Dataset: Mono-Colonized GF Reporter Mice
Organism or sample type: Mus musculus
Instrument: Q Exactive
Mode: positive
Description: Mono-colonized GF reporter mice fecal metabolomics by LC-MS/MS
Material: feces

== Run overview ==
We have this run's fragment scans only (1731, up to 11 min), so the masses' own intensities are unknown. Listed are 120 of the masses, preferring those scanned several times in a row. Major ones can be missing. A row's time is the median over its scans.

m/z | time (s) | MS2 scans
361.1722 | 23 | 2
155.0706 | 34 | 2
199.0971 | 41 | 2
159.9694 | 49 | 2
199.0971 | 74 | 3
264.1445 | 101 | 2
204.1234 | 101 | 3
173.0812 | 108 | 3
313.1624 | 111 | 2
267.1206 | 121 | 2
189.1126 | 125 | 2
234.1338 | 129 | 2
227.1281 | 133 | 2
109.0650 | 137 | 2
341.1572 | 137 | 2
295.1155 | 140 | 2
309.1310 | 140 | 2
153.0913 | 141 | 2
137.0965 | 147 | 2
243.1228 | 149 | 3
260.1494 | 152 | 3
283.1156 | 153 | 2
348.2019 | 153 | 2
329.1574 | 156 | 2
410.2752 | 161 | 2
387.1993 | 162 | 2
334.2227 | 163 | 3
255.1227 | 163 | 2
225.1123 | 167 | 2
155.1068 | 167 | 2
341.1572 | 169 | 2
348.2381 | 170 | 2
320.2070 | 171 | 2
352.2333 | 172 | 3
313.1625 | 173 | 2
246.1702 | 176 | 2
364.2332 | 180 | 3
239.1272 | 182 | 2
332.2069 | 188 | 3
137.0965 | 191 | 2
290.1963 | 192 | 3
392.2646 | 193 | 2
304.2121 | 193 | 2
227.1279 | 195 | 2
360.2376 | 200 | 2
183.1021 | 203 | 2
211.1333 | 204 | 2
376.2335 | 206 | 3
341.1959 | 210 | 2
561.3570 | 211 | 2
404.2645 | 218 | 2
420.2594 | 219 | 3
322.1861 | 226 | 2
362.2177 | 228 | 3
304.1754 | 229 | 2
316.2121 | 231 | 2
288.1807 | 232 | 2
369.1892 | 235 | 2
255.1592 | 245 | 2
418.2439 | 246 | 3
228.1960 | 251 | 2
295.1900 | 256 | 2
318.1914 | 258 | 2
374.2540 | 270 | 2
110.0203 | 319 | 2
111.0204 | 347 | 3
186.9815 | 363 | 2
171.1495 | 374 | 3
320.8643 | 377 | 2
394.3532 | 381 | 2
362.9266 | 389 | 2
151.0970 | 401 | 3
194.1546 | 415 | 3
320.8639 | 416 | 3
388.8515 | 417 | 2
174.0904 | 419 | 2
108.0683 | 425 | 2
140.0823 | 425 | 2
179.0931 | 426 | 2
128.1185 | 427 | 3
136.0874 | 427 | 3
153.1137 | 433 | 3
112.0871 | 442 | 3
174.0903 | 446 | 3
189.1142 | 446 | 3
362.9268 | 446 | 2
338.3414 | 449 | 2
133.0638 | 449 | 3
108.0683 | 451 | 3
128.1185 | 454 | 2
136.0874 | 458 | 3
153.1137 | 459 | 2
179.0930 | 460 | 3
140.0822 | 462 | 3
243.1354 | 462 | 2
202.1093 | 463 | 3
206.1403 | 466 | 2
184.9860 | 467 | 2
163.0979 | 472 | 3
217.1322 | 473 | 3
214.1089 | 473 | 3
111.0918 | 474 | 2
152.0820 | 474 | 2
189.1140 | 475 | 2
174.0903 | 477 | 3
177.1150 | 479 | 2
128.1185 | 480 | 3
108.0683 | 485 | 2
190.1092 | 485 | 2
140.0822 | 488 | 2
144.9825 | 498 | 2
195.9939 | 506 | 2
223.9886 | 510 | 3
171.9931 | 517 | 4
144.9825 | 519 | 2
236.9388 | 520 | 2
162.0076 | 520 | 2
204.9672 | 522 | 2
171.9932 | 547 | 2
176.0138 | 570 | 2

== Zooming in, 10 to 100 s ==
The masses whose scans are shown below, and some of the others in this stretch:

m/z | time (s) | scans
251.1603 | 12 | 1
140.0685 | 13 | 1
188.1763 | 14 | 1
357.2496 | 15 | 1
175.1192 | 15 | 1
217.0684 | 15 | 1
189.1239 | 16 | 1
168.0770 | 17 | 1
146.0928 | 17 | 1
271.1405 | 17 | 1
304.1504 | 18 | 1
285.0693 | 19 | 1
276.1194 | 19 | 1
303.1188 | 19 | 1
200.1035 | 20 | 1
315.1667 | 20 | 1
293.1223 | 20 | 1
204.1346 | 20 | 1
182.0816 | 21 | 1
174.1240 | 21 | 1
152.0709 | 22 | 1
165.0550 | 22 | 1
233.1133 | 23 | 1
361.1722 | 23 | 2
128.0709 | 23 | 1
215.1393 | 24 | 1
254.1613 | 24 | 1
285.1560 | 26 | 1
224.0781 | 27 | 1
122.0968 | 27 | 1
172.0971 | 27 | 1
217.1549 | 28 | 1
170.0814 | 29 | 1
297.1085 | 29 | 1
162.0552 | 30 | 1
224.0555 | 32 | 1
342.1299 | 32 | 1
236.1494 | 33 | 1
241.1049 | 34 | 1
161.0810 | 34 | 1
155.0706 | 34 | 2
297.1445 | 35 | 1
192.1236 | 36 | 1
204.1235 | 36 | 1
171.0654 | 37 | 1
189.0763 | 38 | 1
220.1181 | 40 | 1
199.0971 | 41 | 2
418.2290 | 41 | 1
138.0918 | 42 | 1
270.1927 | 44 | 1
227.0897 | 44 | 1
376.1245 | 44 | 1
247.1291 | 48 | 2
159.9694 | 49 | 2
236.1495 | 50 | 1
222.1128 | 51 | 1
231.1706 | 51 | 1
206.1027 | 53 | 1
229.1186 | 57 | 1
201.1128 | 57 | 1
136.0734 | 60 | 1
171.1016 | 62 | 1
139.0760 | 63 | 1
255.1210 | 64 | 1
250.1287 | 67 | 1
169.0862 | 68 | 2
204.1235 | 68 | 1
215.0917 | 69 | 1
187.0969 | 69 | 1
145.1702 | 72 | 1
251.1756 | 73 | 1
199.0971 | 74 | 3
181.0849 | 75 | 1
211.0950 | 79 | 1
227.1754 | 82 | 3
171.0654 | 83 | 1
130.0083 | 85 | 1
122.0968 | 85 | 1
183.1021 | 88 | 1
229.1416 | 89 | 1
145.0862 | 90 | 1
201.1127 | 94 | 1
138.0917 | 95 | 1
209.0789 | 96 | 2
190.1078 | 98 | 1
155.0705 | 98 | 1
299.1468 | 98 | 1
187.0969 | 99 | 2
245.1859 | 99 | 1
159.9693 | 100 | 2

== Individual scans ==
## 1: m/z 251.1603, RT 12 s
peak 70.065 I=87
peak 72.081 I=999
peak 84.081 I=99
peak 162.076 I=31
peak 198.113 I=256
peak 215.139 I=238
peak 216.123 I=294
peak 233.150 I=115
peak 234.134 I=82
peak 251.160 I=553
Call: C10H23N2O5+; most likely C10H22N2O5 as [M+H]+. No structure assigned. Class: Organooxygen compounds.
Peak assignments: 251.160 C10H23N2O5+ precursor; 234.134 C10H20NO5+ (loss of NH3); 233.150 C10H21N2O4+ (loss of H2O); 216.123 C10H18NO4+ (loss of H2O + NH3); 215.139 C10H19N2O3+ (loss of 2 H2O); 198.113 C10H16NO3+ (loss of 2 H2O + NH3); 84.081 C5H10N+; 72.081 C4H10N+; 70.065 C4H8N+
Chance of each structure for C10H22N2O5 [M+H]+: 0.05 NCCCCNCC(=O)C(O)C(O)C(O)CO (in silico); 0.04 NCCCCNC1C(O)OC(CO)C(O)C1O (in silico); 0.04 NCCCCNCC1(O)OC(CO)C(O)C1O (in silico); 0.03 NCCCCNC(C=O)C(O)C(O)C(O)CO (in silico); 0.84 other

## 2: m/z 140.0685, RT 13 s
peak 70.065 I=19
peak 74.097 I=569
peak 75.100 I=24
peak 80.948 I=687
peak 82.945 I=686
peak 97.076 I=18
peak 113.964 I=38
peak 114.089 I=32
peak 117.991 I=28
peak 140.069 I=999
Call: Composition C5H11NNaO2+; not identified further. Another ion of the same compound would help confirm this. Much of the strong signal is not assigned to this ion.

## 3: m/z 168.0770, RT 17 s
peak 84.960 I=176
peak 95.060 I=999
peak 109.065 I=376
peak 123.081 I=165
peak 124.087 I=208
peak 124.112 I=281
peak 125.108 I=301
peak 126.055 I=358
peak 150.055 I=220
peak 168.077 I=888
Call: [M+H]+ of C7H9N3O2; best candidate, uncertain: Spinacine, O=C(O)C1Cc2[nH]cnc2CN1.

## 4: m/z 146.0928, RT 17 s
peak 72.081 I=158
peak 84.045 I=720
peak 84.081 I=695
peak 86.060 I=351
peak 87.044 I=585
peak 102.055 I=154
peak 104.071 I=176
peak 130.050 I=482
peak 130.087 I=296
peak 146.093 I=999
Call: C5H12N3O2+; most likely C5H11N3O2 as [M+H]+. No structure assigned.
Peak assignments: 146.093 C5H12N3O2+ precursor; 104.071 C4H10NO2+ (loss of CH2N2); 102.055 C4H8NO2+ (loss of CH4N2); 87.044 C4H7O2+ (loss of CH5N3); 86.060 C4H8NO+ (loss of CH4N2O); 84.045 C4H6NO+ (loss of CH6N2O); 72.081 C4H10N+ (loss of CH2N2O2)
Chance of each structure for C5H11N3O2 [M+H]+: 0.28 4-guanidinobutanoic acid, NC(N)=NCCCC(=O)O; 0.72 other

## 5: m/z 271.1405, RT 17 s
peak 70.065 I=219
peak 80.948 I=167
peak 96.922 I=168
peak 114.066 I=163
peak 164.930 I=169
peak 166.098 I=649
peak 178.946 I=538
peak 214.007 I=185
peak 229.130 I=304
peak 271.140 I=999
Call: [M+H]+ of C11H18N4O4; best candidate, uncertain: CC(=O)NC(CCCNc1nc(O)c(C)[nH]1)C(=O)O.
Peak assignments: 271.140 C11H19N4O4+ precursor; 229.130 C9H17N4O3+ (loss of C2H2O); 166.098 C8H12N3O+; 114.066 C4H8N3O+; 70.065 C4H8N+
Chance of each structure for C11H18N4O4 [M+H]+: 0.56 CC(=O)NC(CCCNc1nc(O)c(C)[nH]1)C(=O)O; 0.44 other

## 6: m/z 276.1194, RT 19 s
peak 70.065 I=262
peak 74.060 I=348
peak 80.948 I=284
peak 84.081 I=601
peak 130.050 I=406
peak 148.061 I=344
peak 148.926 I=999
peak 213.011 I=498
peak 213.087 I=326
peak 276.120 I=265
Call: Composition C10H18N3O6+; not identified further. Class: Carboxylic acids and derivatives. This scan alone may not settle the call.
Peak assignments: 276.120 C10H18N3O6+ precursor; 213.087 C9H13N2O4+ (loss of CH5NO2); 148.061 C5H10NO4+; 130.050 C5H8NO3+; 84.081 C5H10N+; 74.060 C3H8NO+; 70.065 C4H8N+

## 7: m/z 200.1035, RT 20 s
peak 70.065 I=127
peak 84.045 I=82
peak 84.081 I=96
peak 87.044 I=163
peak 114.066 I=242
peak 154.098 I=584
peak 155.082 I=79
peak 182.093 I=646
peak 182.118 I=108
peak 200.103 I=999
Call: Composition C8H14N3O3+; not identified further.
Peak assignments: 200.103 C8H14N3O3+ precursor; 182.093 C8H12N3O2+ (loss of H2O); 155.082 C7H11N2O2+ (loss of CH3NO); 154.098 C7H12N3O+ (loss of CH2O2); 114.066 C4H8N3O+ (loss of C4H6O2); 87.044 C4H7O2+; 84.081 C5H10N+; 84.045 C4H6NO+; 70.065 C4H8N+

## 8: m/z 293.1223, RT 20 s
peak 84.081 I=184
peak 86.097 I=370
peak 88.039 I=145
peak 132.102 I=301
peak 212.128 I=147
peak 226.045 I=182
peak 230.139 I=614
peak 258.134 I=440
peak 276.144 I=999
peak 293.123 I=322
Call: Appears at about the same time as scan 5, and the two masses fit one molecule, C11H18N4O4, as [M+H]+ there and [M+Na]+ here. So this ion is probably C11H18N4NaO4+.
Peak assignments: 293.123 C11H18N4NaO4+ precursor; 132.102 C6H14NO2+; 88.039 C3H6NO2+; 86.097 C5H12N+; 84.081 C5H10N+

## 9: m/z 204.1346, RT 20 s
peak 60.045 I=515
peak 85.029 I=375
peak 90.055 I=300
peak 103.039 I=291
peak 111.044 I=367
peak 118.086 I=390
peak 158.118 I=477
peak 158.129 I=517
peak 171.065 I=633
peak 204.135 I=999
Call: Best ion formula, uncertain: C8H18N3O3+. Another ion of the same compound would help confirm this.
Peak assignments: 204.135 C8H18N3O3+ precursor; 158.129 C7H16N3O+ (loss of CH2O2); 118.086 C5H12NO2+ (loss of C3H6N2O); 111.044 C6H7O2+; 103.039 C4H7O3+; 90.055 C3H8NO2+; 85.029 C4H5O2+; 60.045 C2H6NO+

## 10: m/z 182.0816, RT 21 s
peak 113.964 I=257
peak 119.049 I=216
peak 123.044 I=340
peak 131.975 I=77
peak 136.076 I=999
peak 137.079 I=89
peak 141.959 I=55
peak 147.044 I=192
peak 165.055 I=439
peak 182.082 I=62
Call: [M+H]+ of Tyrosine (C9H11NO3); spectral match. c1(O)ccc(CC(N)C(=O)O)cc1. Compound class: Carboxylic acids and derivatives.
Peak assignments: 182.082 C9H12NO3+ precursor; 165.055 C9H9O3+ (loss of NH3); 147.044 C9H7O2+ (loss of H2O + NH3); 136.076 C8H10NO+ (loss of CH2O2); 123.044 C7H7O2+ (loss of C2H5NO); 119.049 C8H7O+ (loss of CH5NO2)

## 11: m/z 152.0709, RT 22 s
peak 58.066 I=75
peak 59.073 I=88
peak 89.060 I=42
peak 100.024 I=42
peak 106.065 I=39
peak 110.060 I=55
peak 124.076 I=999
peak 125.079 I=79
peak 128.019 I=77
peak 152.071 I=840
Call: C8H10NO2+; most likely C8H9NO2 as [M+H]+. No structure assigned. Class: Pyridines and derivatives.
Peak assignments: 152.071 C8H10NO2+ precursor; 124.076 C7H10NO+ (loss of CO); 110.060 C6H8NO+ (loss of C2H2O)

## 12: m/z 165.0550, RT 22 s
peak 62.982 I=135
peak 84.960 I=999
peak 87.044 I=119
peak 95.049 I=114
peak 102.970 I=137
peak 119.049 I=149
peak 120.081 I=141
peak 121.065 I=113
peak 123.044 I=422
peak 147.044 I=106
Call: Comes out with scan 10, and together they fit one molecule, C9H11NO3, as [M+H]+ there and [M+H-NH3]+ here. Going by this scan only: Losses from the precursor: H2O to 147.044, C2H2O to 123.044, CO2 to 121.065, CH2O2 to 119.049. Fragments with one fitting formula: 123.044 C7H7O2+, 121.065 C8H9O+, 95.049 C6H7O+, 87.044 C4H7O2+. No confident formula. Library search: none.

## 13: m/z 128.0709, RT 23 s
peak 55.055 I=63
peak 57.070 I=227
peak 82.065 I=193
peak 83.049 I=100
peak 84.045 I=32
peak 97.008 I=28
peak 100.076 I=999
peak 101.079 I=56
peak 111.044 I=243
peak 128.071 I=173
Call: Composition C6H10NO2+; not identified further.
Peak assignments: 128.071 C6H10NO2+ precursor; 111.044 C6H7O2+ (loss of NH3); 100.076 C5H10NO+ (loss of CO); 83.049 C5H7O+ (loss of CH3NO); 82.065 C5H8N+ (loss of CH2O2); 57.070 C4H9+ (loss of C2HNO2); 55.055 C4H7+ (loss of C2H3NO2)

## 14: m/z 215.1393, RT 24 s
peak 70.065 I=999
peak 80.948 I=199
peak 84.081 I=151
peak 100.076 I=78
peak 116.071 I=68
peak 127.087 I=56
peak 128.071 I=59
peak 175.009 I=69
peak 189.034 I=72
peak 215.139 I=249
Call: C10H19N2O3+; most likely C10H18N2O3 as [M+H]+. No structure assigned. Class: Carboxylic acids and derivatives.
Peak assignments: 215.139 C10H19N2O3+ precursor; 128.071 C6H10NO2+ (loss of C4H9NO); 127.087 C6H11N2O+ (loss of C4H8O2); 116.071 C5H10NO2+ (loss of C5H9NO); 100.076 C5H10NO+; 84.081 C5H10N+; 70.065 C4H8N+

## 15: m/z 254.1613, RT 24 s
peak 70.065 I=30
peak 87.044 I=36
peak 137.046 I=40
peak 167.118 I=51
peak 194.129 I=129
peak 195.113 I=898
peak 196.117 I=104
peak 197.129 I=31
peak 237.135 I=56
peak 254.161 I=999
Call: Composition C11H20N5O2+; not identified further.
Peak assignments: 254.161 C11H20N5O2+ precursor; 237.135 C11H17N4O2+ (loss of NH3); 195.113 C10H15N2O2+ (loss of CH5N3); 194.129 C10H16N3O+ (loss of CH4N2O); 167.118 C9H15N2O+ (loss of C2H5N3O); 137.046 C5H5N4O+

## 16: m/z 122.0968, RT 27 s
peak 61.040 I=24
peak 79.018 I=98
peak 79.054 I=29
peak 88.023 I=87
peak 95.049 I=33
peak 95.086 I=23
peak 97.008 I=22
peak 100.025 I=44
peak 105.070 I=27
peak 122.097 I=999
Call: Composition C8H12N+; not identified further. This scan alone may not settle the call.

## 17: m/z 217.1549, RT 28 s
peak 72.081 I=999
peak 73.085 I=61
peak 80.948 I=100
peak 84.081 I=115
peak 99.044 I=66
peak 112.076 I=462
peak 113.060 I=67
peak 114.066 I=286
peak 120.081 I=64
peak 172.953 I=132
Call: C10H21N2O3+; most likely C10H20N2O3 as [M+H]+. No structure assigned. Class: Carboxylic acids and derivatives.
Peak assignments: 120.081 C8H10N+; 113.060 C6H9O2+; 112.076 C6H10NO+; 99.044 C5H7O2+; 84.081 C5H10N+; 72.081 C4H10N+

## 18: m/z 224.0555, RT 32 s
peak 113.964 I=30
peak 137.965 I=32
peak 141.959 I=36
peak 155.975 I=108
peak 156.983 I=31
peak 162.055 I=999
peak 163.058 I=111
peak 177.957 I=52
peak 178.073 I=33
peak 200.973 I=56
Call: C10H10NO5+; most likely C10H9NO5 as [M+H]+. No structure assigned. Class: Indoles and derivatives.
Peak assignments: 162.055 C9H8NO2+ (loss of CH2O3)
Chance of each structure for C10H9NO5 [M+H]+: 0.40 2,3-dihydro-3,5-dihydroxy-2-oxo-3-indoleacetic acid, O=C(O)CC1(O)C(=O)Nc2ccc(O)cc21; 0.05 CC1(OC(=O)O)CC2=CC(=O)C(=O)C=C2N1; 0.04 4,6-dihydroxy-2-oxo-1,3-dihydroquinoline-4-carboxylic acid, O=C1CC(O)(C(=O)O)c2cc(O)ccc2N1; 0.51 other

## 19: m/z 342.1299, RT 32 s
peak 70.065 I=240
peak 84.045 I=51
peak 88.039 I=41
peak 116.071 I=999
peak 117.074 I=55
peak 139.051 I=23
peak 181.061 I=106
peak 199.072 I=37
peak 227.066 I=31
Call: C14H20N3O7+; most likely C14H19N3O7 as [M+H]+. No structure assigned.
Peak assignments: 181.061 C8H9N2O3+; 116.071 C5H10NO2+; 88.039 C3H6NO2+; 84.045 C4H6NO+; 70.065 C4H8N+
Chance of each structure: 0.21 O=C(O)CC(NC(=O)C1CCC(=O)N1)C(=O)N1CCCC1C(=O)O as [M+H]+ (in silico); 0.03 Glu-Asp-Pro, NC(CCC(=O)O)C(=O)NC(CC(=O)O)C(=O)N1CCCC1C(=O)O as [M+H-H2O]+; 0.76 other

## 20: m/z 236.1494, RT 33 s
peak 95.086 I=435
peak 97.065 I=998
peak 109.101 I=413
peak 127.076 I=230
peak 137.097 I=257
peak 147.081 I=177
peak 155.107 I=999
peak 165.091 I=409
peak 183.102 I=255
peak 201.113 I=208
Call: Composition C10H22NO5+; not identified further.
Peak assignments: 201.113 C10H17O4+ (loss of H2O + NH3); 183.102 C10H15O3+ (loss of 2 H2O + NH3); 165.091 C10H13O2+; 155.107 C9H15O2+; 147.081 C10H11O+; 137.097 C9H13O+; 127.076 C7H11O2+; 109.101 C8H13+; 97.065 C6H9O+; 95.086 C7H11+

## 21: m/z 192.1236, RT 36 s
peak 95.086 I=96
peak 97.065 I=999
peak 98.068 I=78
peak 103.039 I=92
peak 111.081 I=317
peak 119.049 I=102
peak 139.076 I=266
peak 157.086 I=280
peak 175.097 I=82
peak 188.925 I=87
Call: C8H18NO4+; most likely C8H14O4 as [M+NH4]+. No structure assigned.
Peak assignments: 175.097 C8H15O4+ (loss of NH3); 157.086 C8H13O3+ (loss of H2O + NH3); 139.076 C8H11O2+ (loss of 2 H2O + NH3); 111.081 C7H11O+; 103.039 C4H7O3+ (loss of C4H11NO); 97.065 C6H9O+; 95.086 C7H11+

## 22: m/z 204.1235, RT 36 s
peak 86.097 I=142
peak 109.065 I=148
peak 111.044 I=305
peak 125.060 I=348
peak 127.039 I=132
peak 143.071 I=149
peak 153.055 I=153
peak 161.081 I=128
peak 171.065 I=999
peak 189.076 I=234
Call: C9H18NO4+; most likely C9H14O4 as [M+NH4]+. No structure assigned.
Peak assignments: 161.081 C7H13O4+ (loss of C2H5N); 143.071 C7H11O3+ (loss of C2H7NO); 127.039 C6H7O3+; 125.060 C7H9O2+; 111.044 C6H7O2+; 109.065 C7H9O+

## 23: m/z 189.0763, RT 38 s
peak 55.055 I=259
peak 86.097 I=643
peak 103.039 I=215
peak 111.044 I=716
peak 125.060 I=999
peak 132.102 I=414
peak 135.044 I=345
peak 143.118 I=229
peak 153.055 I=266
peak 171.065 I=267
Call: Losses from the precursor: H2O to 171.065, 2 H2O to 153.055, 3 H2O to 135.044, CH2O2 + H2O to 125.060. Fragments with one fitting formula: 125.060 C7H9O2+, 111.044 C6H7O2+, 103.039 C4H7O3+, 55.055 C4H7+. No confident formula. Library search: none.

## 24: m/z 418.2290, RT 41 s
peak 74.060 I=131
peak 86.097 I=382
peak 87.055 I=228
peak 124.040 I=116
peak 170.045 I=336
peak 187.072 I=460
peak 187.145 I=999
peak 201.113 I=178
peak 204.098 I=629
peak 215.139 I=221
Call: C17H32N5O7+; most likely C17H31N5O7 as [M+H]+. No structure assigned. Class: Polypeptides.
Peak assignments: 215.139 C10H19N2O3+; 204.098 C7H14N3O4+; 201.113 C10H17O4+; 187.145 C9H19N2O2+; 187.072 C7H11N2O4+; 170.045 C7H8NO4+; 124.040 C6H6NO2+; 87.055 C3H7N2O+; 86.097 C5H12N+; 74.060 C3H8NO+
Chance of each structure for C17H31N5O7 [M+H]+: 0.10 CC(C)CC(NC(=O)C(N)C(C)O)C(=O)NC(CC(N)=O)C(=O)NC(C)C(=O)O (in silico); 0.04 CCC(C)C(NC(=O)C(N)C(C)O)C(=O)NC(CC(N)=O)C(=O)NC(C)C(=O)O (in silico); 0.86 other

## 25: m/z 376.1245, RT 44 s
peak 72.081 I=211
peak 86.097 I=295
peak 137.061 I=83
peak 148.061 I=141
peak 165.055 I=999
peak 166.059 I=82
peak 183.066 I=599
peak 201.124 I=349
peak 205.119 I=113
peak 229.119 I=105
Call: Composition C15H22NO10+; not identified further.
Peak assignments: 183.066 C9H11O4+; 165.055 C9H9O3+; 137.061 C8H9O2+

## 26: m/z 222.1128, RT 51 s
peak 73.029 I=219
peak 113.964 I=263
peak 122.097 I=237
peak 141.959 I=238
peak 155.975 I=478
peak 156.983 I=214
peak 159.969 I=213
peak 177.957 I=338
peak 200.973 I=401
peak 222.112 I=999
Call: Best ion formula, uncertain: C12H16NO3+. Much of the strong signal is not assigned to this ion.

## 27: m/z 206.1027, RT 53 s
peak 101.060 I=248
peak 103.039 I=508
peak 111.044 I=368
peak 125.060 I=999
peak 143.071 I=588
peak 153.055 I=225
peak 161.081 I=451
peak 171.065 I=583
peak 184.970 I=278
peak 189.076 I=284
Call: C8H16NO5+; most likely C8H12O5 as [M+NH4]+. No structure assigned.
Peak assignments: 189.076 C8H13O5+ (loss of NH3); 171.065 C8H11O4+ (loss of H2O + NH3); 161.081 C7H13O4+ (loss of CH3NO); 153.055 C8H9O3+ (loss of 2 H2O + NH3); 143.071 C7H11O3+ (loss of CH5NO2); 125.060 C7H9O2+; 111.044 C6H7O2+; 103.039 C4H7O3+; 101.060 C5H9O2+

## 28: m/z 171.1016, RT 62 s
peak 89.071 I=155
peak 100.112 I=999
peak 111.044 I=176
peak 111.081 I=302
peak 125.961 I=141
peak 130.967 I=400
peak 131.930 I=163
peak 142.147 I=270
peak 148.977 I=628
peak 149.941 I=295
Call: Best ion formula, uncertain: C9H15O3+. Another ion of the same compound would help confirm this. Much of the strong signal is not assigned to this ion.

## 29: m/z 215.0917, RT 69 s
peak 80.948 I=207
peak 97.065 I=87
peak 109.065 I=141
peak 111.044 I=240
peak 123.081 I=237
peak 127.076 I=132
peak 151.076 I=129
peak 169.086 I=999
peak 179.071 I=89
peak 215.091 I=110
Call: Composition C10H15O5+; not identified further.
Peak assignments: 215.091 C10H15O5+ precursor; 179.071 C10H11O3+ (loss of 2 H2O); 169.086 C9H13O3+ (loss of CH2O2); 151.076 C9H11O2+ (loss of CH2O2 + H2O); 127.076 C7H11O2+ (loss of C3H4O3); 111.044 C6H7O2+; 109.065 C7H9O+; 97.065 C6H9O+

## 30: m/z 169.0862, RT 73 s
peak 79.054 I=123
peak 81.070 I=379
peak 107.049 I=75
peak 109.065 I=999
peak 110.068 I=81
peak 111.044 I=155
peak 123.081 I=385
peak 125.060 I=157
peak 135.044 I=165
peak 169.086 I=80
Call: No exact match. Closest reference: Vanylglycol, COc1cc(C(O)CO)ccc1O ([M+H-H2O]+ 167.0703), shifted by +2.0157 (+H2). That gives C9H13O3+. Treat the relationship as a lead only.
Peak assignments: 169.086 C9H13O3+ precursor; 135.044 C8H7O2+; 125.060 C7H9O2+ (loss of C2H4O); 111.044 C6H7O2+ (loss of C3H6O); 109.065 C7H9O+ (loss of C2H4O2); 107.049 C7H7O+ (loss of C2H6O2); 81.070 C6H9+ (loss of C3H4O3); 79.054 C6H7+ (loss of C3H6O3)

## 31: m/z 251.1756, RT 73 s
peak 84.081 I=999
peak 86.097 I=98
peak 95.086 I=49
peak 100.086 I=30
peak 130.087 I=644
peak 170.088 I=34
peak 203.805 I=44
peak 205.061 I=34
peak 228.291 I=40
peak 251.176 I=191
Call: Composition C14H23N2O2+; not identified further.
Peak assignments: 251.176 C14H23N2O2+ precursor; 130.087 C6H12NO2+; 95.086 C7H11+; 86.097 C5H12N+; 84.081 C5H10N+

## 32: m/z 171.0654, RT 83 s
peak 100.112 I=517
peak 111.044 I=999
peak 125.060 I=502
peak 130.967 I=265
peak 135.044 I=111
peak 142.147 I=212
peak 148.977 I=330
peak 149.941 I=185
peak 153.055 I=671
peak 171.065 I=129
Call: C8H11O4+; most likely C8H10O4 as [M+H]+. No structure assigned.
Peak assignments: 171.065 C8H11O4+ precursor; 153.055 C8H9O3+ (loss of H2O); 135.044 C8H7O2+ (loss of 2 H2O); 125.060 C7H9O2+ (loss of CH2O2); 111.044 C6H7O2+ (loss of C2H4O2)

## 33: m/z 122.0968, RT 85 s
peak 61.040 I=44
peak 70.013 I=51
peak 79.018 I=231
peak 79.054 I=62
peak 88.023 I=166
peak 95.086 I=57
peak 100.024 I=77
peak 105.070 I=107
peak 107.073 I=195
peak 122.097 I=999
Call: Best ion formula, uncertain: C8H12N+. The call may need more than this one scan.

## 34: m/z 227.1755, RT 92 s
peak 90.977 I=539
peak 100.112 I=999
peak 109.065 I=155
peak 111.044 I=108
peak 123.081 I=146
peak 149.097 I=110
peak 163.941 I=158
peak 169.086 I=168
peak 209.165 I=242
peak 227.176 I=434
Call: Composition C12H23N2O2+; not identified further.
Peak assignments: 227.176 C12H23N2O2+ precursor; 209.165 C12H21N2O+ (loss of H2O); 149.097 C10H13O+; 111.044 C6H7O2+; 109.065 C7H9O+; 100.112 C6H14N+

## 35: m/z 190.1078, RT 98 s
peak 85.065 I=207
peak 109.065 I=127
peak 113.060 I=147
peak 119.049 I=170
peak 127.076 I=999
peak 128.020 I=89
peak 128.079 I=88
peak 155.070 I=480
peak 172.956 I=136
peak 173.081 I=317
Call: C8H16NO4+; most likely C8H12O4 as [M+NH4]+. No structure assigned.
Peak assignments: 173.081 C8H13O4+ (loss of NH3); 155.070 C8H11O3+ (loss of H2O + NH3); 127.076 C7H11O2+ (loss of CH5NO2); 119.049 C8H7O+; 113.060 C6H9O2+ (loss of C2H7NO2); 109.065 C7H9O+; 85.065 C5H9O+
Chance of each structure for C8H12O4 [M+NH4]+: 0.11 CC1(CCC(=O)O)CCC(=O)O1 (in silico); 0.08 2-(7-oxooxepan-2-yl)acetic acid, O=C(O)CC1CCCCC(=O)O1; 0.04 CC1(C)OC(=O)CC1CC(=O)O; 0.04 2-(3,3-dimethyl-5-oxooxolan-2-yl)acetic acid, CC1(C)CC(=O)OC1CC(=O)O; 0.73 other

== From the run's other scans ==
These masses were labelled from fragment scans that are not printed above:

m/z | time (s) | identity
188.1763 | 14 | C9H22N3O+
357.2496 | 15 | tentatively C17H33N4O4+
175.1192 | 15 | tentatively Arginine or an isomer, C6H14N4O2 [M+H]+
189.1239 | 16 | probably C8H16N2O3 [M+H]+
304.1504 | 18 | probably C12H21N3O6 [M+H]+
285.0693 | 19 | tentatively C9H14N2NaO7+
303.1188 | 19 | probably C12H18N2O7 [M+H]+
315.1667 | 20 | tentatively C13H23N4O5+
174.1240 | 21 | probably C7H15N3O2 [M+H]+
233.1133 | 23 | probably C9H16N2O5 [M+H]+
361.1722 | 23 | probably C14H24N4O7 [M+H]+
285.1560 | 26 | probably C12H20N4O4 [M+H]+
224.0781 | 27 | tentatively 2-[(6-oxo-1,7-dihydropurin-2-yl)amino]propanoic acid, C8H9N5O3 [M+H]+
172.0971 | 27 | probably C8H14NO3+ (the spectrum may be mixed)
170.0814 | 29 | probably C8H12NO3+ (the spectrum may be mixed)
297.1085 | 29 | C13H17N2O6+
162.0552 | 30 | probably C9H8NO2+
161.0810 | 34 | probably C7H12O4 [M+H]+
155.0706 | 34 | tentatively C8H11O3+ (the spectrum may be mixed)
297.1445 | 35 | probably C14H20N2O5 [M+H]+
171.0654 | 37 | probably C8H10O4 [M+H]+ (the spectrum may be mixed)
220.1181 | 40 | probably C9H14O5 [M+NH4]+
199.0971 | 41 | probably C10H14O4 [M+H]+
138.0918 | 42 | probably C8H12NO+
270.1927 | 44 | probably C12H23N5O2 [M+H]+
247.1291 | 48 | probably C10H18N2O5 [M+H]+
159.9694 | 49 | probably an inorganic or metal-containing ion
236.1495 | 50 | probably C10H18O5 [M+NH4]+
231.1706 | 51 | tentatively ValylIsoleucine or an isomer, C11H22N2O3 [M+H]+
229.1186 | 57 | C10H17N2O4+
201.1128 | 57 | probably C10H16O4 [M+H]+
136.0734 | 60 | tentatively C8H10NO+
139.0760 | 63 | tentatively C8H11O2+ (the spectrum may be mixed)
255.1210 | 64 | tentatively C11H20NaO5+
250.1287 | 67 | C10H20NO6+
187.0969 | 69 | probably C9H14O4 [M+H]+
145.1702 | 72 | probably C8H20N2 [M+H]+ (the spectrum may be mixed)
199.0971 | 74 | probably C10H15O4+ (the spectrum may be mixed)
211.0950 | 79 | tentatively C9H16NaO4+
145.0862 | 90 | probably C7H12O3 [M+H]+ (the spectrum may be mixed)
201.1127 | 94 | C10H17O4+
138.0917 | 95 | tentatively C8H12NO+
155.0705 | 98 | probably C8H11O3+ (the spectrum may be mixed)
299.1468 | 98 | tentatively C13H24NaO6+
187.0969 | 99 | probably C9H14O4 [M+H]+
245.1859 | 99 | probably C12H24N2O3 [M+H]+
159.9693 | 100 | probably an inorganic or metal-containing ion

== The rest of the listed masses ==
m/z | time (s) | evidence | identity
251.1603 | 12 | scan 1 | probably C10H22N2O5 [M+H]+
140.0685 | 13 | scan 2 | probably C5H11NNaO2+ (the spectrum may be mixed)
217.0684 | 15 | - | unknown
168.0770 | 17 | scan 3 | tentatively Spinacine, C7H9N3O2 [M+H]+
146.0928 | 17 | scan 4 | probably C5H11N3O2 [M+H]+
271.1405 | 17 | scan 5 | tentatively CC(=O)NC(CCCNc1nc(O)c(C)[nH]1)C(=O)O, C11H18N4O4 [M+H]+
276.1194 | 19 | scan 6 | probably C10H18N3O6+
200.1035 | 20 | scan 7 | C8H14N3O3+
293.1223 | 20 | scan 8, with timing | probably [M+Na]+ of the molecule that gives 271.1405 (tentatively CC(=O)NC(CCCNc1nc(O)c(C)[nH]1)C(=O)O)
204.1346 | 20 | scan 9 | tentatively C8H18N3O3+
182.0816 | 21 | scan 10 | putatively Tyrosine, C9H11NO3 [M+H]+
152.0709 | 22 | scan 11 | probably C8H9NO2 [M+H]+
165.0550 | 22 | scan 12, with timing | probably [M+H-NH3]+ of the molecule that gives 182.0816 (putatively Tyrosine)
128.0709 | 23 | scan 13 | C6H10NO2+
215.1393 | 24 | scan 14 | probably C10H18N2O3 [M+H]+
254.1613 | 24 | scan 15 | C11H20N5O2+
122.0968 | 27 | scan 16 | probably C8H12N+
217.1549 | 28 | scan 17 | probably C10H20N2O3 [M+H]+
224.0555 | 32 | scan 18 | probably C10H9NO5 [M+H]+
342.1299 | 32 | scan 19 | probably C14H19N3O7 [M+H]+
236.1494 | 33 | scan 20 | C10H22NO5+
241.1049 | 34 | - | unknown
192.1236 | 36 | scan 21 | probably C8H14O4 [M+NH4]+
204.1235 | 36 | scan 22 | probably C9H14O4 [M+NH4]+
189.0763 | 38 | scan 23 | unknown
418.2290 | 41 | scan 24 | probably C17H31N5O7 [M+H]+
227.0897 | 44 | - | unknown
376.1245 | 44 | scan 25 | C15H22NO10+
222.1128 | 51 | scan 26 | tentatively C12H16NO3+ (the spectrum may be mixed)
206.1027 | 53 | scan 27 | probably C8H12O5 [M+NH4]+
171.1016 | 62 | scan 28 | tentatively C9H15O3+ (the spectrum may be mixed)
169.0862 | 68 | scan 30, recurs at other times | C9H13O3+ (perhaps background, or a peak's tail)
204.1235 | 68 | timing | probably [M+NH4]+ of the molecule that gives 187.0969 (C9H14O4)
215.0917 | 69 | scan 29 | C10H15O5+
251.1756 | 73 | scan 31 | C14H23N2O2+
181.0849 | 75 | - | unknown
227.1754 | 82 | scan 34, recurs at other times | C12H23N2O2+ (perhaps background, or a peak's tail)
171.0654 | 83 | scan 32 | probably C8H10O4 [M+H]+
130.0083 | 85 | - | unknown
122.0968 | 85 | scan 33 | tentatively C8H12N+
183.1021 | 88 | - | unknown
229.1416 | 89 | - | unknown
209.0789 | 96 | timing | probably [M+Na]+ of the molecule that gives 187.0969 (C9H14O4)
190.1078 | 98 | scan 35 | probably C8H12O4 [M+NH4]+

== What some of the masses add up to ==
- At 17 s, 2 masses probably come from one molecule, tentatively CC(=O)NC(CCCNc1nc(O)c(C)[nH]1)C(=O)O (C11H18N4O4): 271.1405 [M+H]+ and 293.1223 [M+Na]+.
- At 21 s, 2 masses probably come from one molecule, putatively Tyrosine (C9H11NO3): 182.0816 [M+H]+ and 165.0550 [M+H-NH3]+.
- At 69 s, 2 masses probably come from one molecule, C9H14O4: 187.0969 [M+H]+ and 204.1235 [M+NH4]+.
- At 99 s, 2 masses probably come from one molecule, C9H14O4: 187.0969 [M+H]+ and 209.0789 [M+Na]+.